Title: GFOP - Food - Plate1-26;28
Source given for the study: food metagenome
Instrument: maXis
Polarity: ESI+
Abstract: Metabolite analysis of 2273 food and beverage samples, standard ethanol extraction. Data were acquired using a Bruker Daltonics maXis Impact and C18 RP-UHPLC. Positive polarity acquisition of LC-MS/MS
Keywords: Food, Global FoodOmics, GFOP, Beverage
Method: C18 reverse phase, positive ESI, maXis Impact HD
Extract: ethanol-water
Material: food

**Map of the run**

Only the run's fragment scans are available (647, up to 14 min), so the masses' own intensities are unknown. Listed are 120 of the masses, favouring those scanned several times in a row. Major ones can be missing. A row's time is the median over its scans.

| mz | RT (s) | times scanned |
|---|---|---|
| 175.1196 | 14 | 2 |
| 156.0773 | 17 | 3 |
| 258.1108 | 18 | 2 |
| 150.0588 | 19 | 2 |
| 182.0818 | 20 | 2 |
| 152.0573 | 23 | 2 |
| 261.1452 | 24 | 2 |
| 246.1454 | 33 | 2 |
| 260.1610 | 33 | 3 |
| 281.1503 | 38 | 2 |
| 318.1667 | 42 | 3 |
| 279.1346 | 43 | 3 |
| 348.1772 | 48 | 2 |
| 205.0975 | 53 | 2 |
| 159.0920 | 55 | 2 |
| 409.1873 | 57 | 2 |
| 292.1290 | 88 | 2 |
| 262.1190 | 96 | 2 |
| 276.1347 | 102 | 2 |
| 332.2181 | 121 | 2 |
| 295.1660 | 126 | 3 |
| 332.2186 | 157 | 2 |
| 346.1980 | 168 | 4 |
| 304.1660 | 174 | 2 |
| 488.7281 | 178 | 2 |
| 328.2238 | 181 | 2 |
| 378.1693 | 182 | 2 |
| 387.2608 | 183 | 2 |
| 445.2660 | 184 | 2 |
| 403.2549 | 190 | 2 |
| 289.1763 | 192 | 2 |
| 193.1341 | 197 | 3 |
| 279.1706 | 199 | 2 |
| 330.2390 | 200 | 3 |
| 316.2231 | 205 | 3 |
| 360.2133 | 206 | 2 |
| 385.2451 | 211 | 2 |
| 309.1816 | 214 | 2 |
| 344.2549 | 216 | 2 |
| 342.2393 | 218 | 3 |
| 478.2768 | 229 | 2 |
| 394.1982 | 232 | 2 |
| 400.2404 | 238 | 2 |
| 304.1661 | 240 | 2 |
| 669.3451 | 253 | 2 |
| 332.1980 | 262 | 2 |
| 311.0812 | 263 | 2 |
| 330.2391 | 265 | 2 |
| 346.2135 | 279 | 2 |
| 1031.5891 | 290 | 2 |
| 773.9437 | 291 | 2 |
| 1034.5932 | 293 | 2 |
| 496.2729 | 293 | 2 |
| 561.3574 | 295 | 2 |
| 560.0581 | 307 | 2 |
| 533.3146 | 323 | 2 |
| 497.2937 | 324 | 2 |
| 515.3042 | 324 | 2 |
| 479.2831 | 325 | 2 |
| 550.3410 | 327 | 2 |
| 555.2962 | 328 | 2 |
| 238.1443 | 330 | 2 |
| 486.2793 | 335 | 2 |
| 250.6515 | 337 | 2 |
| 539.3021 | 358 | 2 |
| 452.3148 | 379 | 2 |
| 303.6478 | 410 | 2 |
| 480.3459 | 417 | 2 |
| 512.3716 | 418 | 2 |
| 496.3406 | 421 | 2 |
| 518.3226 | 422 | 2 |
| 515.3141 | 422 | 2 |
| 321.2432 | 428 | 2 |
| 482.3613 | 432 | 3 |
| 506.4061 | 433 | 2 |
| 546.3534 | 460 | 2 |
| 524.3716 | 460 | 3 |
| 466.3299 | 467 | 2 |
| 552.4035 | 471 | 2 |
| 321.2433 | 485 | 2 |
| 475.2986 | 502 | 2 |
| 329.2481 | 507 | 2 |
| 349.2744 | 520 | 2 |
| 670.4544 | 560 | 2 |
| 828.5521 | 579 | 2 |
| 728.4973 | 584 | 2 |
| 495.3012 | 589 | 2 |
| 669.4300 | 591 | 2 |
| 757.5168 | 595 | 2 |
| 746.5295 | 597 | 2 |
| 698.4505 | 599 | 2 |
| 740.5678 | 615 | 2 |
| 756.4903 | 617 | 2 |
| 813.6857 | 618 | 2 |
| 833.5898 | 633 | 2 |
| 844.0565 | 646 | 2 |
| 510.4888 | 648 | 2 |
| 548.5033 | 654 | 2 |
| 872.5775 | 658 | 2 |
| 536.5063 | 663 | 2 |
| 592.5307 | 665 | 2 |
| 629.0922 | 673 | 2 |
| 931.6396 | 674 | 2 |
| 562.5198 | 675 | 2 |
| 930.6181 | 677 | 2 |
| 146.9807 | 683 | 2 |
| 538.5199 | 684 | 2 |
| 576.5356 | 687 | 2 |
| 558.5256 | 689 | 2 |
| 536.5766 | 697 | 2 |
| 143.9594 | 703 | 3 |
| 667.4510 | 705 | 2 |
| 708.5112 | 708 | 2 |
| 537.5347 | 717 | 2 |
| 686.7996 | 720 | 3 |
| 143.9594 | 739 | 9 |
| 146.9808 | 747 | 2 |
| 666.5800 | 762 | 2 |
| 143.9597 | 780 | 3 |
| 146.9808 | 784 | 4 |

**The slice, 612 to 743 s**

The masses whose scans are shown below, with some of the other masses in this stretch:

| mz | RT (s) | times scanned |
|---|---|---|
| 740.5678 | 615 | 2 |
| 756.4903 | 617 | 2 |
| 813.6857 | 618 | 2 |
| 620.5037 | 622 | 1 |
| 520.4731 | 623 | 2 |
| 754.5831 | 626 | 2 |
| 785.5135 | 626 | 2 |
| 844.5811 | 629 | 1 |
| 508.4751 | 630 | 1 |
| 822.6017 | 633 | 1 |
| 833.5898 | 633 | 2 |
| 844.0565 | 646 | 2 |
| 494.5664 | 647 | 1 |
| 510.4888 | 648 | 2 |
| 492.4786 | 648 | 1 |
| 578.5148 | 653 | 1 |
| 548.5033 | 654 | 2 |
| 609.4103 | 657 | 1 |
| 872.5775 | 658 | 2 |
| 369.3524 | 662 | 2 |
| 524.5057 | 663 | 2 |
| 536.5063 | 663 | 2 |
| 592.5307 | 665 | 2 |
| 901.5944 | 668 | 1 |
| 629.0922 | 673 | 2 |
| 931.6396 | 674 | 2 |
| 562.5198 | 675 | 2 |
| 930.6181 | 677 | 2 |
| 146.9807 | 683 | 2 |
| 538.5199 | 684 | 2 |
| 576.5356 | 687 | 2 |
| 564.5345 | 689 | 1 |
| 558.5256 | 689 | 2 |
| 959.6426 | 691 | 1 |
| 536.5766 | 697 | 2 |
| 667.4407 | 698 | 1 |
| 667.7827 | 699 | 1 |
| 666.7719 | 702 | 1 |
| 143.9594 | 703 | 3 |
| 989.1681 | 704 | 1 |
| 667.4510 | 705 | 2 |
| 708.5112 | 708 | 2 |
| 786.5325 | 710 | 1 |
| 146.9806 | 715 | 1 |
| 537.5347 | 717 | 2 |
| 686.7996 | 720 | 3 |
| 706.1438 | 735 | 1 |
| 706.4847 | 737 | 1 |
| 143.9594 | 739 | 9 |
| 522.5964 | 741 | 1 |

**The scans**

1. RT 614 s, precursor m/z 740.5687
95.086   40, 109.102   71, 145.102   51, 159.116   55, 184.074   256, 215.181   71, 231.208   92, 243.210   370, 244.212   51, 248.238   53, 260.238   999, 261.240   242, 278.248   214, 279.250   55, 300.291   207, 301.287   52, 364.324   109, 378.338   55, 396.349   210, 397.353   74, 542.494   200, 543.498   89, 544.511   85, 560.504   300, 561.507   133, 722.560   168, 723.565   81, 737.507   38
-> Tentatively the lipid HexCer 36:3;O3 (C42H77NO9, [M+H]+). (p = 0.66).
Annotated peaks:
  722.560 = C42H76NO8+
  560.504 = C36H66NO3+
  544.511 = C36H66NO2+
  542.494 = C36H64NO2+
  396.349 = C24H46NO3+
  378.338 = C24H44NO2+
  300.291 = C18H38NO2+
  278.248 = C18H32NO+
  260.238 = C18H30N+
  248.238 = C17H30N+
  243.210 = C18H27+
  215.181 = C16H23+
  159.116 = C12H15+
  145.102 = C11H13+
  109.102 = C8H13+
  95.086 = C7H11+

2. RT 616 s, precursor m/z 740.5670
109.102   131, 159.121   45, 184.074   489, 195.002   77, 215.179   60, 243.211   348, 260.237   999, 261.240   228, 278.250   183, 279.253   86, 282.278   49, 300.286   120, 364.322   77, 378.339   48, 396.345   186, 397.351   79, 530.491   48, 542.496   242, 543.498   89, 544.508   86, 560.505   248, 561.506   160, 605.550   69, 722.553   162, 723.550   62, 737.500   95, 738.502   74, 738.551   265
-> Losses from the precursor: C6H12O6 to 560.505. Small ions: 109.102 C8H13+. No formula scored well. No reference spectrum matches.

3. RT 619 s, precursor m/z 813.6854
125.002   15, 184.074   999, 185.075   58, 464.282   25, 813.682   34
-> Lipid SM 42:2;O2 (C47H93N2O6P, [M+H]+); chains and positions are not fixed. (p = 0.95).
Annotated peaks:
  813.682 = C47H94N2O6P+ (precursor)
  184.074 = C5H15NO4P+

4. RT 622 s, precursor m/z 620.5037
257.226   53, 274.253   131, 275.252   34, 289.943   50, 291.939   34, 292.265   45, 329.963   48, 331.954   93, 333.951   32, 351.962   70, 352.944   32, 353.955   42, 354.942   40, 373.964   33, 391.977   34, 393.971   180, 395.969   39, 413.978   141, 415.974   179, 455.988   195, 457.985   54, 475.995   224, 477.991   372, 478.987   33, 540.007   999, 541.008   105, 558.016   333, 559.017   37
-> Reads as inorganic or metal-containing ion. (p = 0.80)

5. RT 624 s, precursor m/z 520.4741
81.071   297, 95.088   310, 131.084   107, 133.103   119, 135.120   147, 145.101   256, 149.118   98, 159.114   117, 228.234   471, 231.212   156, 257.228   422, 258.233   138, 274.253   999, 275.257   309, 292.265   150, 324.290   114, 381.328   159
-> Likely formula C33H61NO3 ([M+H]+, ion C33H62NO3+). A better scan would help confirm this. (p = 0.91).
Annotated peaks:
  324.290 = C20H38NO2+
  292.265 = C19H34NO+
  274.253 = C19H32N+
  257.228 = C19H29+
  231.212 = C17H27+
  228.234 = C14H30NO+
  149.118 = C7H17O3+
  145.101 = C11H13+

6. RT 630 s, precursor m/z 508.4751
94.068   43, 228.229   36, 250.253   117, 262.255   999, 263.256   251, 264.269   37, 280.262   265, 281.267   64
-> Candidate ion formulas, none certain: C32H62NO3+ 0.39. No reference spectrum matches.

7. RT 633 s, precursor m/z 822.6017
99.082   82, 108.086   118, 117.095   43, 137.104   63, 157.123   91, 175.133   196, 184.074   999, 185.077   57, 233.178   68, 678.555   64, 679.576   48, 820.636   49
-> The ion is C47H85NO8P+. (p = 1.00).
Annotated peaks:
  184.074 = C5H15NO4P+
  175.133 = C9H19O3+
  157.123 = C9H17O2+

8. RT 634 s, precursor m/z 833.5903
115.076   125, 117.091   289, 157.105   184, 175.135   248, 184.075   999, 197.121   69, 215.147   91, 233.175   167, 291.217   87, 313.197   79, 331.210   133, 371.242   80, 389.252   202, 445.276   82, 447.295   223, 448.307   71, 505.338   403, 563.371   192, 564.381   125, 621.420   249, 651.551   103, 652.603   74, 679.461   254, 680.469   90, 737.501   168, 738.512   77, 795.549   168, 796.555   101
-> Small ions: 117.091 C6H13O2+, 115.076 C6H11O2+. No formula scored well. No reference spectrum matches.

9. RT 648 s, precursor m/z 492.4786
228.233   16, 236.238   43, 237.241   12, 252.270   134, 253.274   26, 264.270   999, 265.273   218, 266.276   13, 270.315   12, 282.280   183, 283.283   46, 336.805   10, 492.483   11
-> ceramide; Cer 18:1;O2/14:0; C32H63NO3; [M+H-H2O]+. Double-bond positions are not determined.
Annotated peaks:
  492.483 = C32H62NO2+ (precursor)
  282.280 = C18H36NO+
  264.270 = C18H34N+
  252.270 = C17H34N+
  236.238 = C16H30N+

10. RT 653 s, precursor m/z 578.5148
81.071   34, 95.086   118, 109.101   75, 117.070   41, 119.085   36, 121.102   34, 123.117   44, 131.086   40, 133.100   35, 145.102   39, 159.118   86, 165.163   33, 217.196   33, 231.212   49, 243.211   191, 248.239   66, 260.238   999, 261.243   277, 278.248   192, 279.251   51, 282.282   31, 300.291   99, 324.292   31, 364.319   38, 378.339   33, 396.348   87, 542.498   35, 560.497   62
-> Probably Cer 36:3;O3, C36H67NO4, as [M+H]+. (p = 0.74).
Annotated peaks:
  396.348 = C24H46NO3+
  300.291 = C18H38NO2+
  278.248 = C18H32NO+
  260.238 = C18H30N+
  248.239 = C17H30N+
  243.211 = C18H27+
  231.212 = C17H27+
  159.118 = C12H15+
  131.086 = C10H11+
  123.117 = C9H15+
  117.070 = C9H9+
  109.101 = C8H13+
  95.086 = C7H11+

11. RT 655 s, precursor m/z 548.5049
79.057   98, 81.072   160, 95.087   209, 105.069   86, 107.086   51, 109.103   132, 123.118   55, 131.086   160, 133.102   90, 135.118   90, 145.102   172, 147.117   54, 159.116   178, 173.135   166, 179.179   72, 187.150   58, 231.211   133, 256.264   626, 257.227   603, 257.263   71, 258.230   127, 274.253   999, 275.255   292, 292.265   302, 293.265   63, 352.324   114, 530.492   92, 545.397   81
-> Likely formula C35H65NO3 ([M+H]+, ion C35H66NO3+). (p = 0.98). Likely class: Sphingolipids.
Annotated peaks:
  530.492 = C35H64NO2+
  292.265 = C19H34NO+
  274.253 = C19H32N+
  257.227 = C19H29+
  256.264 = C16H34NO+
  231.211 = C17H27+
  187.150 = C14H19+
  179.179 = C13H23+
  147.117 = C11H15+
  145.102 = C11H13+
  135.118 = C10H15+
  133.102 = C10H13+
  131.086 = C10H11+
  123.118 = C9H15+
  107.086 = C8H11+
  105.069 = C8H9+
  95.087 = C7H11+

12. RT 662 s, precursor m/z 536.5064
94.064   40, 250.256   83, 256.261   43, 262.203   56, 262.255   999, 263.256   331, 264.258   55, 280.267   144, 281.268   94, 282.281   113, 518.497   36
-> Ion formula probably C34H66NO3+. Another ion of the same compound would help confirm this. (p = 0.77).
Annotated peaks:
  282.281 = C18H36NO+
  262.255 = C18H32N+
  94.064 = C6H8N+

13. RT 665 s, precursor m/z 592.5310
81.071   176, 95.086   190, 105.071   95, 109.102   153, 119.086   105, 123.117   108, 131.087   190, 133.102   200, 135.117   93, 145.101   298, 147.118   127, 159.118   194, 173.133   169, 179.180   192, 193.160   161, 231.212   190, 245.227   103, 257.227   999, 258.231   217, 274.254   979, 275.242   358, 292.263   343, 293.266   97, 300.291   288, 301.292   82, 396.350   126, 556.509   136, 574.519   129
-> Tentatively the lipid Cer 37:3;O3 (C37H69NO4, [M+H]+). (p = 0.54).
Annotated peaks:
  574.519 = C37H68NO3+
  556.509 = C37H66NO2+
  396.350 = C24H46NO3+
  300.291 = C18H38NO2+
  292.263 = C19H34NO+
  274.254 = C19H32N+
  257.227 = C19H29+
  245.227 = C18H29+
  231.212 = C17H27+
  193.160 = C13H21O+
  179.180 = C13H23+
  173.133 = C13H17+
  159.118 = C12H15+
  147.118 = C11H15+
  145.101 = C11H13+
  135.117 = C10H15+
  133.102 = C10H13+
  131.087 = C10H11+
  123.117 = C9H15+
  119.086 = C9H11+
  109.102 = C8H13+
  105.071 = C8H9+
  95.086 = C7H11+
  81.071 = C6H9+

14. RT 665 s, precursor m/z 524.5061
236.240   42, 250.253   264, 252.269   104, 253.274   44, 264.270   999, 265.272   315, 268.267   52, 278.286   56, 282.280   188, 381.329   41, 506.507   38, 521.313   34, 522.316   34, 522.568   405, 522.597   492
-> Lipid: Cer 18:1;O2/15:0 (C33H65NO3, [M+H]+). Double-bond positions are not determined.
Annotated peaks:
  282.280 = C18H36NO+
  264.270 = C18H34N+
  252.269 = C17H34N+
  250.253 = C17H32N+

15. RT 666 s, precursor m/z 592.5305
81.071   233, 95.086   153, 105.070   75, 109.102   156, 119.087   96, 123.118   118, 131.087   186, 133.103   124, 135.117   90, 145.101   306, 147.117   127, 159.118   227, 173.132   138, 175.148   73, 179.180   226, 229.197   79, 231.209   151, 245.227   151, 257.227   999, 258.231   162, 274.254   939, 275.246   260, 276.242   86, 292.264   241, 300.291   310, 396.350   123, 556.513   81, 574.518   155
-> Tentatively the lipid Cer 37:3;O3 (C37H69NO4, [M+H]+). (p = 0.54).
Annotated peaks:
  556.513 = C37H66NO2+
  396.350 = C24H46NO3+
  300.291 = C18H38NO2+
  292.264 = C19H34NO+
  274.254 = C19H32N+
  257.227 = C19H29+
  245.227 = C18H29+
  179.180 = C13H23+
  175.148 = C13H19+
  173.132 = C13H17+
  159.118 = C12H15+
  147.117 = C11H15+
  145.101 = C11H13+
  135.117 = C10H15+
  131.087 = C10H11+
  123.118 = C9H15+
  119.087 = C9H11+
  109.102 = C8H13+
  105.070 = C8H9+
  95.086 = C7H11+
  81.071 = C6H9+

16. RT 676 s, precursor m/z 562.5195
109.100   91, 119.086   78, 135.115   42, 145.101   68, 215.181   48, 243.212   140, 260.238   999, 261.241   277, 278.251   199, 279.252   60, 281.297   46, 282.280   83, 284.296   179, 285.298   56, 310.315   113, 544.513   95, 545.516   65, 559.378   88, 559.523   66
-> Tentatively the lipid Cer 36:3;O2 (C36H67NO3, [M+H]+). (p = 0.70).
Annotated peaks:
  544.513 = C36H66NO2+
  284.296 = C18H38NO+
  282.280 = C18H36NO+
  260.238 = C18H30N+
  243.212 = C18H27+
  145.101 = C11H13+
  119.086 = C9H11+

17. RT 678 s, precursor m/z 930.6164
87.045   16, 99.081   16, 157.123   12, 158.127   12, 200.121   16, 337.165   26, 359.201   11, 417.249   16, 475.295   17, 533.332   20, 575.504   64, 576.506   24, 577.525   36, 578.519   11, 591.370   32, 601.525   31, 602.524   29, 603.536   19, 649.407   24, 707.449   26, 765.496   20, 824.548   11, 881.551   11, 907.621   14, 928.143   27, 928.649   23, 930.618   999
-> Small ions: 157.123 C9H17O2+, 99.081 C6H11O+. No formula scored well. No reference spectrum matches.

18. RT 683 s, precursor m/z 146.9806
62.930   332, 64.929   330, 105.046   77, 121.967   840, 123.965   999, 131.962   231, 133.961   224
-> Reads as inorganic or metal-containing ion. (p = 0.80)

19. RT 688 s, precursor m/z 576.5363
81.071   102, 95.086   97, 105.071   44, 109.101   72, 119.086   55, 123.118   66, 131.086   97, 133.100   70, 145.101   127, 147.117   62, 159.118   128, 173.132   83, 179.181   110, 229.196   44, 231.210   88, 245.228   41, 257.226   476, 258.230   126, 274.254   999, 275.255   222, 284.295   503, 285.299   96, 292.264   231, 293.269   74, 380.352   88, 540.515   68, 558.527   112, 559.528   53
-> Likely formula C37H69NO3 ([M+H]+, ion C37H70NO3+). (p = 0.97).
Annotated peaks:
  558.527 = C37H68NO2+
  540.515 = C37H66NO+
  380.352 = C24H46NO2+
  292.264 = C19H34NO+
  284.295 = C18H38NO+
  274.254 = C19H32N+
  257.226 = C19H29+
  245.228 = C18H29+
  229.196 = C17H25+
  179.181 = C13H23+
  173.132 = C13H17+
  159.118 = C12H15+
  147.117 = C11H15+
  145.101 = C11H13+
  131.086 = C10H11+
  123.118 = C9H15+
  119.086 = C9H11+
  109.101 = C8H13+
  105.071 = C8H9+
  95.086 = C7H11+

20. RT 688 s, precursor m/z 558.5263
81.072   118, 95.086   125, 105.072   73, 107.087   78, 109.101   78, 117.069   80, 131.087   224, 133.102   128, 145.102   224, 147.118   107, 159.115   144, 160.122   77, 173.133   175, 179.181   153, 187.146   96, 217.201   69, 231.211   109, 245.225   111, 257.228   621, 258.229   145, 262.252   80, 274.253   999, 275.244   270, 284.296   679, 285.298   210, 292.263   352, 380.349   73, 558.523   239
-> Elutes with scan 19, and together they fit one molecule, C37H69NO3, as [M+H]+ there and [M+H-H2O]+ here. Tentatively the lipid Cer 37:3;O2 (C37H69NO3, [M+H-H2O]+). (p = 0.58).
Annotated peaks:
  558.523 = C37H68NO2+ (precursor)
  284.296 = C18H38NO+
  274.253 = C19H32N+
  257.228 = C19H29+
  231.211 = C17H27+
  173.133 = C13H17+
  147.118 = C11H15+
  145.102 = C11H13+
  133.102 = C10H13+
  131.087 = C10H11+
  117.069 = C9H9+
  109.101 = C8H13+
  107.087 = C8H11+
  95.086 = C7H11+

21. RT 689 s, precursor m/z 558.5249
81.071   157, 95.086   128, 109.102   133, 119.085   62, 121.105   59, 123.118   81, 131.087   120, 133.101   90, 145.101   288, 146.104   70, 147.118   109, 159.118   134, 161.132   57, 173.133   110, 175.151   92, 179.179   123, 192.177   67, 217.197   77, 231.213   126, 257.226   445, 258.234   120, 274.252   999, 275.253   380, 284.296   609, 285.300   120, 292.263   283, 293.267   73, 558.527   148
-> Elutes with scan 19, and together they fit one molecule, C37H69NO3, as [M+H]+ there and [M+H-H2O]+ here. The ion is then C37H68NO2+.
Annotated peaks:
  558.527 = C37H68NO2+ (precursor)
  292.263 = C19H34NO+
  284.296 = C18H38NO+
  258.234 = C19H30+•
  257.226 = C19H29+
  217.197 = C16H25+
  179.179 = C13H23+
  173.133 = C13H17+
  161.132 = C12H17+
  159.118 = C12H15+
  147.118 = C11H15+
  145.101 = C11H13+
  133.101 = C10H13+
  131.087 = C10H11+
  123.118 = C9H15+
  109.102 = C8H13+
  95.086 = C7H11+
  81.071 = C6H9+

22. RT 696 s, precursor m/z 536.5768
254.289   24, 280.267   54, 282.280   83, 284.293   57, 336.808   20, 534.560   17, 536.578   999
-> Ion formula probably C36H74NO+. A better scan would help confirm this.

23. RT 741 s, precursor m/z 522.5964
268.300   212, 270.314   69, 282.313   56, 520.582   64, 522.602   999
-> The ion is C36H76N+. (p = 0.95). Likely class: Organonitrogen compounds.
Annotated peaks:
  522.602 = C36H76N+ (precursor)
  268.300 = C18H38N+

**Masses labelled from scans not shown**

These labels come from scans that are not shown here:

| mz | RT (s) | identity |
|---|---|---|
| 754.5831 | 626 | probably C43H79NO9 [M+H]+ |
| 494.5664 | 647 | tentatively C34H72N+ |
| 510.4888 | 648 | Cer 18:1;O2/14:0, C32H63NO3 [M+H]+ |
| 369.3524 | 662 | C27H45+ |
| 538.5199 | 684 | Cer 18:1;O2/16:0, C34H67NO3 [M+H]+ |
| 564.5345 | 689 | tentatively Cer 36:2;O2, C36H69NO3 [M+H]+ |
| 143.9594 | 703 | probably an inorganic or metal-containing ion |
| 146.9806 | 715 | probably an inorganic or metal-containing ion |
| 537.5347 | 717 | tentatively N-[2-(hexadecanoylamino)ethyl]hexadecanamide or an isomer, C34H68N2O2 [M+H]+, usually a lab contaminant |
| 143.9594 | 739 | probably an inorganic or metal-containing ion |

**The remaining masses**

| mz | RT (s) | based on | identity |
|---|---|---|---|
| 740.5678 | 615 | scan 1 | tentatively HexCer 36:3;O3, C42H77NO9 [M+H]+ |
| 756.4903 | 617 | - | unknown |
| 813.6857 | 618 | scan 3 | SM 42:2;O2, C47H93N2O6P [M+H]+ |
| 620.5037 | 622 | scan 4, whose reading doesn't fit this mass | unknown |
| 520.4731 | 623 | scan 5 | probably C33H61NO3 [M+H]+ |
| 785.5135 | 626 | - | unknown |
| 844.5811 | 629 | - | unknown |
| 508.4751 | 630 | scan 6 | unknown |
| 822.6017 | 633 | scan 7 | C47H85NO8P+ |
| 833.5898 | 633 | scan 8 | unknown |
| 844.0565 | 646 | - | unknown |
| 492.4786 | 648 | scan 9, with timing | probably [M+H-H2O]+ of the molecule that gives 510.4888 (Cer 18:1;O2/14:0) |
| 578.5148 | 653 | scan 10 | likely Cer 36:3;O3, C36H67NO4 [M+H]+ |
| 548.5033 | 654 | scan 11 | probably C35H65NO3 [M+H]+ |
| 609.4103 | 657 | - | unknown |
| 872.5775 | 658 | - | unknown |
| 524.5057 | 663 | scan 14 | Cer 18:1;O2/15:0, C33H65NO3 [M+H]+ |
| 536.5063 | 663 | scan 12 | tentatively C34H66NO3+ |
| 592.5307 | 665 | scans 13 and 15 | tentatively Cer 37:3;O3, C37H69NO4 [M+H]+ |
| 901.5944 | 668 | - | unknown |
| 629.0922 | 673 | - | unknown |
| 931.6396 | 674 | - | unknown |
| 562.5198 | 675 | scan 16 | tentatively Cer 36:3;O2, C36H67NO3 [M+H]+ |
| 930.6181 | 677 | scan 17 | unknown |
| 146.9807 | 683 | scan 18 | probably an inorganic or metal-containing ion |
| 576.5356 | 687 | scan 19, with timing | probably [M+H]+ of the molecule that gives 558.5256 (tentatively Cer 37:3;O2) |
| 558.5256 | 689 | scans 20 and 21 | tentatively Cer 37:3;O2, C37H69NO3 [M+H-H2O]+ |
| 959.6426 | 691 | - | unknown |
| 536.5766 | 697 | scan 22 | tentatively C36H74NO+ |
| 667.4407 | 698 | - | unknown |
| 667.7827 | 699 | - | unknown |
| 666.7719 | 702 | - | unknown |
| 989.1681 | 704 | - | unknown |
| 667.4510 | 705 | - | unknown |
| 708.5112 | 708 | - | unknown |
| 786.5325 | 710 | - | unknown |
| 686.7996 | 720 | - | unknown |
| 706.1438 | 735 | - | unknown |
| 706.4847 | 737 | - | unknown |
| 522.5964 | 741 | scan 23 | C36H76N+ |

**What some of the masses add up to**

- At 648 s, 2 masses probably come from one molecule, Cer 18:1;O2/14:0 (C32H63NO3): 510.4888 [M+H]+ and 492.4786 [M+H-H2O]+.
- At 689 s, 2 masses probably come from one molecule, tentatively Cer 37:3;O2 (C37H69NO3): 558.5256 [M+H-H2O]+ and 576.5356 [M+H]+.